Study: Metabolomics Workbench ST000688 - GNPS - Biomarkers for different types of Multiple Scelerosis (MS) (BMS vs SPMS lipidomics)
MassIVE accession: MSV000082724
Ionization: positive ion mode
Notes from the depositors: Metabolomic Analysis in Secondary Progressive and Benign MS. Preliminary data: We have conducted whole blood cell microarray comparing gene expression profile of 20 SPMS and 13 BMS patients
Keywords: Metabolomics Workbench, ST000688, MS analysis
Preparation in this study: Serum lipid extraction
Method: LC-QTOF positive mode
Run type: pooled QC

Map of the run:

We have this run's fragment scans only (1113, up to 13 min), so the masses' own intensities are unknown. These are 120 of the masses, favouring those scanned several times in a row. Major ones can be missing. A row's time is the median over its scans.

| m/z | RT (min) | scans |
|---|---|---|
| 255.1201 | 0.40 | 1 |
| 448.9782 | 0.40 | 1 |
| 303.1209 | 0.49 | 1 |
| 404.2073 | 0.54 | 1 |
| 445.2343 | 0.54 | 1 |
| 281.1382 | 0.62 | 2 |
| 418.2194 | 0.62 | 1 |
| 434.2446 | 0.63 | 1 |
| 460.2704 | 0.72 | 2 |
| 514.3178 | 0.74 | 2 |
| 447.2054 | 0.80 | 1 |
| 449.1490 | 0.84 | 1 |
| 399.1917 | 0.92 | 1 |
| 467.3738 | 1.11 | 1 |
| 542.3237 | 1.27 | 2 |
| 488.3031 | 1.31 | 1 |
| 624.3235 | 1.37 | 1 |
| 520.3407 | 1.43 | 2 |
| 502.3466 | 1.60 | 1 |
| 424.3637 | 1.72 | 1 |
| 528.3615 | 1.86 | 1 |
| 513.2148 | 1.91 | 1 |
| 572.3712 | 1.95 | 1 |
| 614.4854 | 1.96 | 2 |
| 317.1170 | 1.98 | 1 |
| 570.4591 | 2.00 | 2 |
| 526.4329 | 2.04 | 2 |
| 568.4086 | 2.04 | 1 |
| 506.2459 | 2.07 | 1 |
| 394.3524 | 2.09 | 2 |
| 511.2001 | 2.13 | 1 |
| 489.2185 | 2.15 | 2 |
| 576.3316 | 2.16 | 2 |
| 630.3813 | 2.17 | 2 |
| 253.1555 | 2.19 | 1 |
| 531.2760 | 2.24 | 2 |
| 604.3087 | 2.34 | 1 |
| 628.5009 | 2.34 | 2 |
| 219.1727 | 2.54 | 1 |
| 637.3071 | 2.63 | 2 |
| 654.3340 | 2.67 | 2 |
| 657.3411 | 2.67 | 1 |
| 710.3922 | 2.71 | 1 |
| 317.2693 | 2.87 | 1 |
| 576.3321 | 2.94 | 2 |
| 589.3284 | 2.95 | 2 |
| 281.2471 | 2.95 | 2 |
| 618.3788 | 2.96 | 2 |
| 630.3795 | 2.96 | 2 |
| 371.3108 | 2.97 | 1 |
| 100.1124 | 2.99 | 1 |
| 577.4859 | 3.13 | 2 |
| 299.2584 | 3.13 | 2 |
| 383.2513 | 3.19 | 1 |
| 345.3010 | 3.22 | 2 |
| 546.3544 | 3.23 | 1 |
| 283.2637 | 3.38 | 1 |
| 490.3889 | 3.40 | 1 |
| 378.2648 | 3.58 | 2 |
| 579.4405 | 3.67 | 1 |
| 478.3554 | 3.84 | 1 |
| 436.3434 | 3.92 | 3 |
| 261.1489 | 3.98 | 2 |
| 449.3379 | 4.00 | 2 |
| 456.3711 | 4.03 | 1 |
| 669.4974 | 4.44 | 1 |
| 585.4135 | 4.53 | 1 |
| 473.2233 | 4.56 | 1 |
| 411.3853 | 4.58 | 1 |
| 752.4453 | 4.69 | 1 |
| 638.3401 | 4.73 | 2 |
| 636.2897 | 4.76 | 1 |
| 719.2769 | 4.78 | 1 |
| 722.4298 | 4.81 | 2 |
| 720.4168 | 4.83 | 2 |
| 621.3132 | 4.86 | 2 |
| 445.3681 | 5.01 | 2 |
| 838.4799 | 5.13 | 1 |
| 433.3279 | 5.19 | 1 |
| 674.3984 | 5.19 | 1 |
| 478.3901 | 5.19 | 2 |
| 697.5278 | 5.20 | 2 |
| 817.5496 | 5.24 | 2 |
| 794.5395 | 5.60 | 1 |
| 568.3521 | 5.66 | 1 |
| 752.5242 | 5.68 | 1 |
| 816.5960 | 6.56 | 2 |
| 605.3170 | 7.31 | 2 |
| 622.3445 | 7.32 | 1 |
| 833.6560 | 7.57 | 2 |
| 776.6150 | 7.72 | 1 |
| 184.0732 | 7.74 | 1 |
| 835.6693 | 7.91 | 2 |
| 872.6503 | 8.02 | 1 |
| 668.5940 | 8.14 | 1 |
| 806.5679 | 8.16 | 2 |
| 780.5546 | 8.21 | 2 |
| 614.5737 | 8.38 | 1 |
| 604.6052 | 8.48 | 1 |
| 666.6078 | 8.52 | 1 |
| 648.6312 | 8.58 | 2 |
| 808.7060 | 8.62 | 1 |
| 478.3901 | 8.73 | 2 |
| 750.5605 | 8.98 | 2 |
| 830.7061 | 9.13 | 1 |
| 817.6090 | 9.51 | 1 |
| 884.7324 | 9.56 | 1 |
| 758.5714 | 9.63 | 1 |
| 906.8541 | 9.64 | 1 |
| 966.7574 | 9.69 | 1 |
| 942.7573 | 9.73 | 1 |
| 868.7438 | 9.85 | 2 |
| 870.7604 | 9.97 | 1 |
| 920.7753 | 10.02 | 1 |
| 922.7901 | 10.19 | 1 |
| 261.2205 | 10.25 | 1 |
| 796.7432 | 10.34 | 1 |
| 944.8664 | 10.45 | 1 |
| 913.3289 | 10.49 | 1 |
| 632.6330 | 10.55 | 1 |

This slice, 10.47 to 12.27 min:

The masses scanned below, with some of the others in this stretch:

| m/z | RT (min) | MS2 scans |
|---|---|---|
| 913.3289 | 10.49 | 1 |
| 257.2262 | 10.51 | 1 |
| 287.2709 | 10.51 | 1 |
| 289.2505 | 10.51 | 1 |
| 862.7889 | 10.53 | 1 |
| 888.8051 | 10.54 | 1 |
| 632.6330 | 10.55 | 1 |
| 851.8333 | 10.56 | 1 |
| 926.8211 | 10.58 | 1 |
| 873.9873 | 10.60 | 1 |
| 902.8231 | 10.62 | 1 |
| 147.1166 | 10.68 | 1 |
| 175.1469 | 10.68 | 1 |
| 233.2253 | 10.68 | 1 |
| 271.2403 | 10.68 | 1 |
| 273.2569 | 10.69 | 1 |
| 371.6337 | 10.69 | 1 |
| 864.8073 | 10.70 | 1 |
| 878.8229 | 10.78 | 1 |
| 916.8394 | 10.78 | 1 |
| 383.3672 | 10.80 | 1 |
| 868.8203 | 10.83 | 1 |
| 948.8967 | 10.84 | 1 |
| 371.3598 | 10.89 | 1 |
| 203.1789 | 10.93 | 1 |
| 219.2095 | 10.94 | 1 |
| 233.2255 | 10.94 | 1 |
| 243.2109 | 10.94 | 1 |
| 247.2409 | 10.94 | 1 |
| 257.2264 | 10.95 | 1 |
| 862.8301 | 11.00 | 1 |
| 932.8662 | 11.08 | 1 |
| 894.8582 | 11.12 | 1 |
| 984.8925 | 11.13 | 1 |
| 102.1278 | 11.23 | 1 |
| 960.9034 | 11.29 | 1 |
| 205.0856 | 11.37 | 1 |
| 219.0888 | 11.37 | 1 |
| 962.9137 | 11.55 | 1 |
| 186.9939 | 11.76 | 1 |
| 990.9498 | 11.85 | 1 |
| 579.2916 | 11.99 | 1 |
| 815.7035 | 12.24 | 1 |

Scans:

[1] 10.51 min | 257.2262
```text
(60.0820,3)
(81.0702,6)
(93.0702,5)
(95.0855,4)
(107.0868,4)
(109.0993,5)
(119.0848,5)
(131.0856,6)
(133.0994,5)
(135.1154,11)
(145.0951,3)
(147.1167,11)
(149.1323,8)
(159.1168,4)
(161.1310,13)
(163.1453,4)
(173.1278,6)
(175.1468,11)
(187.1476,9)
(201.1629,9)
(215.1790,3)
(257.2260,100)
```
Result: Composition C19H29+; not identified further.
Candidates, with the chance of each:
  Androstane-3,17-diol, CC12CCC3C(CCC4CC(O)CCC43C)C1CCC2O as [M+H-2H2O]+ (0.16)
  CC12CCCC1C1CC=C3CC(O)CCC3(C)C1CC2 as [M+H-H2O]+ (0.09)
  CC12CCCC=C1CCC1C2CCC2(C)C(O)CCC12 as [M+H-H2O]+ (0.09)
  other (0.66)
Assigned peaks:
  m/z 81.0702 C6H9+
  m/z 93.0702 C7H9+
  m/z 95.0855 C7H11+
  m/z 119.0848 C9H11+
  m/z 131.0856 C10H11+
  m/z 133.0994 C10H13+
  m/z 135.1154 C10H15+
  m/z 147.1167 C11H15+
  m/z 149.1323 C11H17+
  m/z 159.1168 C12H15+
  m/z 161.1310 C12H17+
  m/z 175.1468 C13H19+
  m/z 187.1476 C14H19+
  m/z 201.1629 C15H21+
  m/z 215.1790 C16H23+
  m/z 257.2260 C19H29+ precursor

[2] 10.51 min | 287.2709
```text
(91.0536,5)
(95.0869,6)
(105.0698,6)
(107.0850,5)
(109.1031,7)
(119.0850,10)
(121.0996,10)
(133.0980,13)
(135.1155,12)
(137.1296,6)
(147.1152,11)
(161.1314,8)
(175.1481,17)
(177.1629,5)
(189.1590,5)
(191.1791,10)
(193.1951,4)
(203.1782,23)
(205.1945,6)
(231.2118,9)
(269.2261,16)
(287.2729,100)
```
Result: Composition C21H35+; not identified further.
Assigned peaks:
  m/z 91.0536 C7H7+
  m/z 105.0698 C8H9+
  m/z 107.0850 C8H11+
  m/z 119.0850 C9H11+
  m/z 121.0996 C9H13+
  m/z 135.1155 C10H15+
  m/z 147.1152 C11H15+
  m/z 161.1314 C12H17+
  m/z 175.1481 C13H19+
  m/z 177.1629 C13H21+
  m/z 191.1791 C14H23+
  m/z 193.1951 C14H25+
  m/z 203.1782 C15H23+
  m/z 205.1945 C15H25+
  m/z 231.2118 C17H27+
  m/z 287.2729 C21H35+ precursor

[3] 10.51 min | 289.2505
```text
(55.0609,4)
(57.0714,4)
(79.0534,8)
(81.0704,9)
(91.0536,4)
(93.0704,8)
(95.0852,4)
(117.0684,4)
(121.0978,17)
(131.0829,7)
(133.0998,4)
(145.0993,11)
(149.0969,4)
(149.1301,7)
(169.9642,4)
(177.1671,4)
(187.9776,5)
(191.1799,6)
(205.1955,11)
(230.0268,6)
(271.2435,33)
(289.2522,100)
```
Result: Composition C20H33O+; not identified further.
Assigned peaks:
  m/z 79.0534 C6H7+
  m/z 81.0704 C6H9+
  m/z 91.0536 C7H7+
  m/z 93.0704 C7H9+
  m/z 95.0852 C7H11+
  m/z 117.0684 C9H9+
  m/z 133.0998 C10H13+
  m/z 145.0993 C11H13+
  m/z 149.0969 C10H13O+
  m/z 191.1799 C14H23+
  m/z 205.1955 C15H25+
  m/z 271.2435 C20H31+
  m/z 289.2522 C20H33O+ precursor

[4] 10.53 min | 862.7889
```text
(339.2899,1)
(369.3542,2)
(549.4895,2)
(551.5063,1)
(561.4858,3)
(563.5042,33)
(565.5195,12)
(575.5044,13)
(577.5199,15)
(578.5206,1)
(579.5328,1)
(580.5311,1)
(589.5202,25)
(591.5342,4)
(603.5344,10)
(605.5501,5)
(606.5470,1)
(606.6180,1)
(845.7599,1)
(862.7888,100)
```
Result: Level 3: TG 51:2 | C54H100O6 | [M+NH4]+. Only the total of carbons and double bonds is known.
Assigned peaks:
  m/z 549.4895 C35H65O4+
  m/z 561.4858 C36H65O4+
  m/z 563.5042 C36H67O4+
  m/z 565.5195 C36H69O4+
  m/z 575.5044 C37H67O4+
  m/z 577.5199 C37H69O4+
  m/z 579.5328 C37H71O4+
  m/z 589.5202 C38H69O4+
  m/z 591.5342 C38H71O4+
  m/z 603.5344 C39H71O4+
  m/z 605.5501 C39H73O4+
  m/z 845.7599 C54H101O6+
  m/z 862.7888 C54H104NO6+ precursor

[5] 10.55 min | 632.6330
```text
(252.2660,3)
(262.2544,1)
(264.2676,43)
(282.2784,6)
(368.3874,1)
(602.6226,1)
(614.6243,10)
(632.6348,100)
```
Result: Lipid: Cer 18:1;O2/24:0 (C42H83NO3, [M+H-H2O]+).
Assigned peaks:
  m/z 252.2660 C17H34N+
  m/z 264.2676 C18H34N+
  m/z 282.2784 C18H36NO+
  m/z 614.6243 C42H80NO+
  m/z 632.6348 C42H82NO2+ precursor

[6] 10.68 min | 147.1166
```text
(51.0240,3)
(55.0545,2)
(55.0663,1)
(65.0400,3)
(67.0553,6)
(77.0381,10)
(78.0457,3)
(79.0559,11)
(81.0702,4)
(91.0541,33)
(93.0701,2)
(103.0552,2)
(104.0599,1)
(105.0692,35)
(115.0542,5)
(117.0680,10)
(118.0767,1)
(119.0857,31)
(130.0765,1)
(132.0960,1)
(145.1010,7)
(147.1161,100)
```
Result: Composition C11H15+; not identified further.
Assigned peaks:
  m/z 51.0240 C4H3+
  m/z 55.0545 C4H7+
  m/z 67.0553 C5H7+
  m/z 77.0381 C6H5+
  m/z 81.0702 C6H9+
  m/z 91.0541 C7H7+
  m/z 93.0701 C7H9+
  m/z 103.0552 C8H7+
  m/z 105.0692 C8H9+
  m/z 119.0857 C9H11+
  m/z 147.1161 C11H15+ precursor

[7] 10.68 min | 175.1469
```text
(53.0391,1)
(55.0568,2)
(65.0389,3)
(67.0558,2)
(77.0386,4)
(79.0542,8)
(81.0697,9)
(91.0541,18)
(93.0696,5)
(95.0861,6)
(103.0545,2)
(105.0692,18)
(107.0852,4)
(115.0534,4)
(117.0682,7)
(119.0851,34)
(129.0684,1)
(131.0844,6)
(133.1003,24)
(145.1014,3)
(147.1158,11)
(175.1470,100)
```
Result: Composition C13H19+; not identified further.
Assigned peaks:
  m/z 65.0389 C5H5+
  m/z 77.0386 C6H5+
  m/z 79.0542 C6H7+
  m/z 81.0697 C6H9+
  m/z 91.0541 C7H7+
  m/z 93.0696 C7H9+
  m/z 95.0861 C7H11+
  m/z 103.0545 C8H7+
  m/z 105.0692 C8H9+
  m/z 107.0852 C8H11+
  m/z 117.0682 C9H9+
  m/z 119.0851 C9H11+
  m/z 131.0844 C10H11+
  m/z 133.1003 C10H13+
  m/z 145.1014 C11H13+
  m/z 147.1158 C11H15+
  m/z 175.1470 C13H19+ precursor

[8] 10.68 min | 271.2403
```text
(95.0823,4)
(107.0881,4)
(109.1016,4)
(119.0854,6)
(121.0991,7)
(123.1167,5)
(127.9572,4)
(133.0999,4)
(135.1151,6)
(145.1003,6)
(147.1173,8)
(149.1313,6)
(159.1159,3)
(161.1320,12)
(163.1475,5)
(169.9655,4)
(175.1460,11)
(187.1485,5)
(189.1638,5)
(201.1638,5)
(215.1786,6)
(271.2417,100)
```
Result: Composition C20H31+; not identified further.
Assigned peaks:
  m/z 109.1016 C8H13+
  m/z 119.0854 C9H11+
  m/z 123.1167 C9H15+
  m/z 133.0999 C10H13+
  m/z 135.1151 C10H15+
  m/z 145.1003 C11H13+
  m/z 147.1173 C11H15+
  m/z 149.1313 C11H17+
  m/z 159.1159 C12H15+
  m/z 161.1320 C12H17+
  m/z 163.1475 C12H19+
  m/z 175.1460 C13H19+
  m/z 187.1485 C14H19+
  m/z 189.1638 C14H21+
  m/z 201.1638 C15H21+
  m/z 215.1786 C16H23+
  m/z 271.2417 C20H31+ precursor

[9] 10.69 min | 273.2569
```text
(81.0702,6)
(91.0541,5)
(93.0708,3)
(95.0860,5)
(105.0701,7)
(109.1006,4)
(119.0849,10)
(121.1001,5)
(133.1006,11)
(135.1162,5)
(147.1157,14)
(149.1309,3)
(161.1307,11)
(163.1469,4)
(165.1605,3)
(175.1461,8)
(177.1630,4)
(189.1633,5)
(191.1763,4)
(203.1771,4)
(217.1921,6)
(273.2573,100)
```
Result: Composition C20H33+; not identified further.
Assigned peaks:
  m/z 81.0702 C6H9+
  m/z 91.0541 C7H7+
  m/z 93.0708 C7H9+
  m/z 95.0860 C7H11+
  m/z 105.0701 C8H9+
  m/z 109.1006 C8H13+
  m/z 119.0849 C9H11+
  m/z 121.1001 C9H13+
  m/z 133.1006 C10H13+
  m/z 135.1162 C10H15+
  m/z 147.1157 C11H15+
  m/z 149.1309 C11H17+
  m/z 161.1307 C12H17+
  m/z 163.1469 C12H19+
  m/z 175.1461 C13H19+
  m/z 177.1630 C13H21+
  m/z 189.1633 C14H21+
  m/z 203.1771 C15H23+
  m/z 273.2573 C20H33+ precursor

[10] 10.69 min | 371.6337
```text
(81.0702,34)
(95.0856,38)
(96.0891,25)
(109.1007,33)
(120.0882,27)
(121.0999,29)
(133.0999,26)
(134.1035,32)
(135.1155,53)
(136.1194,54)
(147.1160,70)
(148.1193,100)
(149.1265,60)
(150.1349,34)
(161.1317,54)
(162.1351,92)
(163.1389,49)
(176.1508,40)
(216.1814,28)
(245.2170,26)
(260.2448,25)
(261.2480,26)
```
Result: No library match. Formula: undetermined. Low-mass fragments fit 95.0856 C7H11+, 81.0702 C6H9+.

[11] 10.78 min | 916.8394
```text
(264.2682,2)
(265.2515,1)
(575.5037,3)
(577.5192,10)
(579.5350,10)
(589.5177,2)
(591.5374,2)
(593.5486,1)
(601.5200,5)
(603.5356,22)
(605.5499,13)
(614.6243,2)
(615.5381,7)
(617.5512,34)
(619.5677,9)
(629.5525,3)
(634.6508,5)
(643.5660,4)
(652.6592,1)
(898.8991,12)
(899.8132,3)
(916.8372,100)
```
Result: Lipid: TG 55:3 (C58H106O6, [M+NH4]+).
Assigned peaks:
  m/z 264.2682 C18H34N+
  m/z 575.5037 C37H67O4+
  m/z 577.5192 C37H69O4+
  m/z 579.5350 C37H71O4+
  m/z 589.5177 C38H69O4+
  m/z 591.5374 C38H71O4+
  m/z 593.5486 C38H73O4+
  m/z 601.5200 C39H69O4+
  m/z 603.5356 C39H71O4+
  m/z 605.5499 C39H73O4+
  m/z 614.6243 C42H80NO+
  m/z 615.5381 C40H71O4+
  m/z 617.5512 C40H73O4+
  m/z 619.5677 C40H75O4+
  m/z 629.5525 C41H73O4+
  m/z 634.6508 C42H84NO2+
  m/z 643.5660 C42H75O4+
  m/z 652.6592 C42H86NO3+
  m/z 916.8372 C58H110NO6+ precursor

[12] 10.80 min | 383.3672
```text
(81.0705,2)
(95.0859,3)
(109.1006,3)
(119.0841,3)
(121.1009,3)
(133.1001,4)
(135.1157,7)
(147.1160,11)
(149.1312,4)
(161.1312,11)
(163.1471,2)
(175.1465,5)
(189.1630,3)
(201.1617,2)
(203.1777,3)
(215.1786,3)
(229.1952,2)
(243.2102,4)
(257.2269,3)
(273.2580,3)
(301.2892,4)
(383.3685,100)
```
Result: Composition C28H47+; not identified further.
Assigned peaks:
  m/z 81.0705 C6H9+
  m/z 95.0859 C7H11+
  m/z 109.1006 C8H13+
  m/z 119.0841 C9H11+
  m/z 121.1009 C9H13+
  m/z 133.1001 C10H13+
  m/z 135.1157 C10H15+
  m/z 147.1160 C11H15+
  m/z 149.1312 C11H17+
  m/z 161.1312 C12H17+
  m/z 163.1471 C12H19+
  m/z 175.1465 C13H19+
  m/z 189.1630 C14H21+
  m/z 201.1617 C15H21+
  m/z 203.1777 C15H23+
  m/z 215.1786 C16H23+
  m/z 229.1952 C17H25+
  m/z 243.2102 C18H27+
  m/z 257.2269 C19H29+
  m/z 273.2580 C20H33+
  m/z 301.2892 C22H37+
  m/z 383.3685 C28H47+ precursor

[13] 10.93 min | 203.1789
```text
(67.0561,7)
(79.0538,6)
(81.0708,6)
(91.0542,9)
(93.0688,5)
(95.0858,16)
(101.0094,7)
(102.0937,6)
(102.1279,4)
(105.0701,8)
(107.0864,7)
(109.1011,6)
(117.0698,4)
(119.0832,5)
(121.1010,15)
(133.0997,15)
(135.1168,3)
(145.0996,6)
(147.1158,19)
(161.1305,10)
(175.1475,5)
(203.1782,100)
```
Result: Composition C15H23+; not identified further.
Assigned peaks:
  m/z 79.0538 C6H7+
  m/z 81.0708 C6H9+
  m/z 91.0542 C7H7+
  m/z 93.0688 C7H9+
  m/z 95.0858 C7H11+
  m/z 105.0701 C8H9+
  m/z 107.0864 C8H11+
  m/z 109.1011 C8H13+
  m/z 117.0698 C9H9+
  m/z 121.1010 C9H13+
  m/z 133.0997 C10H13+
  m/z 135.1168 C10H15+
  m/z 145.0996 C11H13+
  m/z 147.1158 C11H15+
  m/z 175.1475 C13H19+
  m/z 203.1782 C15H23+ precursor

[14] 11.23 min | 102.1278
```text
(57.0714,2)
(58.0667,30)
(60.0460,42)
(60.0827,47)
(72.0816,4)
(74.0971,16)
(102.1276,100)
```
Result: Tentative composition C6H16N+. Some main peaks are unassigned, so the spectrum may be mixed.

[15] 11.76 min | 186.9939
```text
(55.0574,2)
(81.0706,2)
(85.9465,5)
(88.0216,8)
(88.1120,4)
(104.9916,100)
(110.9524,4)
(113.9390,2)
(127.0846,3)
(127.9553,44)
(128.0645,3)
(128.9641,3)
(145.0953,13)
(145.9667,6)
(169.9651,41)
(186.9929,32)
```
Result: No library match. Formula: undetermined. Losses from the precursor: NH3 to 169.9651.

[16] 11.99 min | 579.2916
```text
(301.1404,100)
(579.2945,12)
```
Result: Tentative composition C32H44NaO8+. This scan alone may not settle the call.

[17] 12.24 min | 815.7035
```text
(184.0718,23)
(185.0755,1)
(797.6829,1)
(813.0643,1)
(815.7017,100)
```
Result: Ion C47H96N2O6P+, likely [M+H]+ of C47H95N2O6P; structure open.
Assigned peaks:
  m/z 184.0718 C5H15NO4P+
  m/z 815.7017 C47H96N2O6P+ precursor

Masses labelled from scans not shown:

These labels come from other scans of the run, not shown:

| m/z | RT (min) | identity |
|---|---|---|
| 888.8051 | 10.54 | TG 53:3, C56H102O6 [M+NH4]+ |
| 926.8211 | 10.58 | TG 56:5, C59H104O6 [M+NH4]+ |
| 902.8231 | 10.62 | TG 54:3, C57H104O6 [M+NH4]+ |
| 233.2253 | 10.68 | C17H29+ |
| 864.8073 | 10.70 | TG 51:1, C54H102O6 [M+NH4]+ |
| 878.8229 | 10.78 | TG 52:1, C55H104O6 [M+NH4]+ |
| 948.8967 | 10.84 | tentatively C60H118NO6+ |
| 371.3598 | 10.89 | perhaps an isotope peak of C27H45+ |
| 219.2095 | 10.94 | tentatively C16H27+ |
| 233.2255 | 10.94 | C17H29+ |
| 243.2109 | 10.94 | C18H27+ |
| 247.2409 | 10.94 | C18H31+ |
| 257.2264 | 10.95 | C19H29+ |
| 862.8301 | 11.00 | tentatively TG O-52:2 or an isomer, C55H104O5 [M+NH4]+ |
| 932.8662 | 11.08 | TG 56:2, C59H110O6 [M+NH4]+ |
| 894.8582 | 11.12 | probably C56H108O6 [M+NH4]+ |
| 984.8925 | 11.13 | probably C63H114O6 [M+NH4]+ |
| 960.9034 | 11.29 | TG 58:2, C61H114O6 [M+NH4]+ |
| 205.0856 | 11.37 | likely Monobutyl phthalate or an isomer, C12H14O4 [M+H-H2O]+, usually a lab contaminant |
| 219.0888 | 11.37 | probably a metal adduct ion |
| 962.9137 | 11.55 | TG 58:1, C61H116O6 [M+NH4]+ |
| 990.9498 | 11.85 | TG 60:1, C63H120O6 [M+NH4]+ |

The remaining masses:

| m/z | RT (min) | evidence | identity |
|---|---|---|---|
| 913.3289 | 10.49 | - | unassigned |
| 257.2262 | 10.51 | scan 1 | C19H29+ |
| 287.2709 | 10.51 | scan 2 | C21H35+ |
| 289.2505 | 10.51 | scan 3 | C20H33O+ |
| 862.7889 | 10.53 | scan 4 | TG 51:2, C54H100O6 [M+NH4]+ |
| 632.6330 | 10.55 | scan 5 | Cer 18:1;O2/24:0, C42H83NO3 [M+H-H2O]+ |
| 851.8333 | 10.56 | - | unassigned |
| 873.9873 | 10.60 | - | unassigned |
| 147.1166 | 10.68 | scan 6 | C11H15+ |
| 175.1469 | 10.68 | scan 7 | C13H19+ |
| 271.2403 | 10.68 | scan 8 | C20H31+ |
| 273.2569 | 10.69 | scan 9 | C20H33+ |
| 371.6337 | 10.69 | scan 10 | unassigned |
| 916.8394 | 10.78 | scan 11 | TG 55:3, C58H106O6 [M+NH4]+ |
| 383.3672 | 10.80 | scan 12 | C28H47+ |
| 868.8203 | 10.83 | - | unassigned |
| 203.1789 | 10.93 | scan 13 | C15H23+ |
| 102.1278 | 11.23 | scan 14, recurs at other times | tentatively C6H16N+ (the spectrum may be mixed) (perhaps background, or a peak's tail) |
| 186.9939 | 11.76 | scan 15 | unassigned |
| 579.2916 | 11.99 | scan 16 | tentatively C32H44NaO8+ |
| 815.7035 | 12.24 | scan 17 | probably C47H95N2O6P [M+H]+ |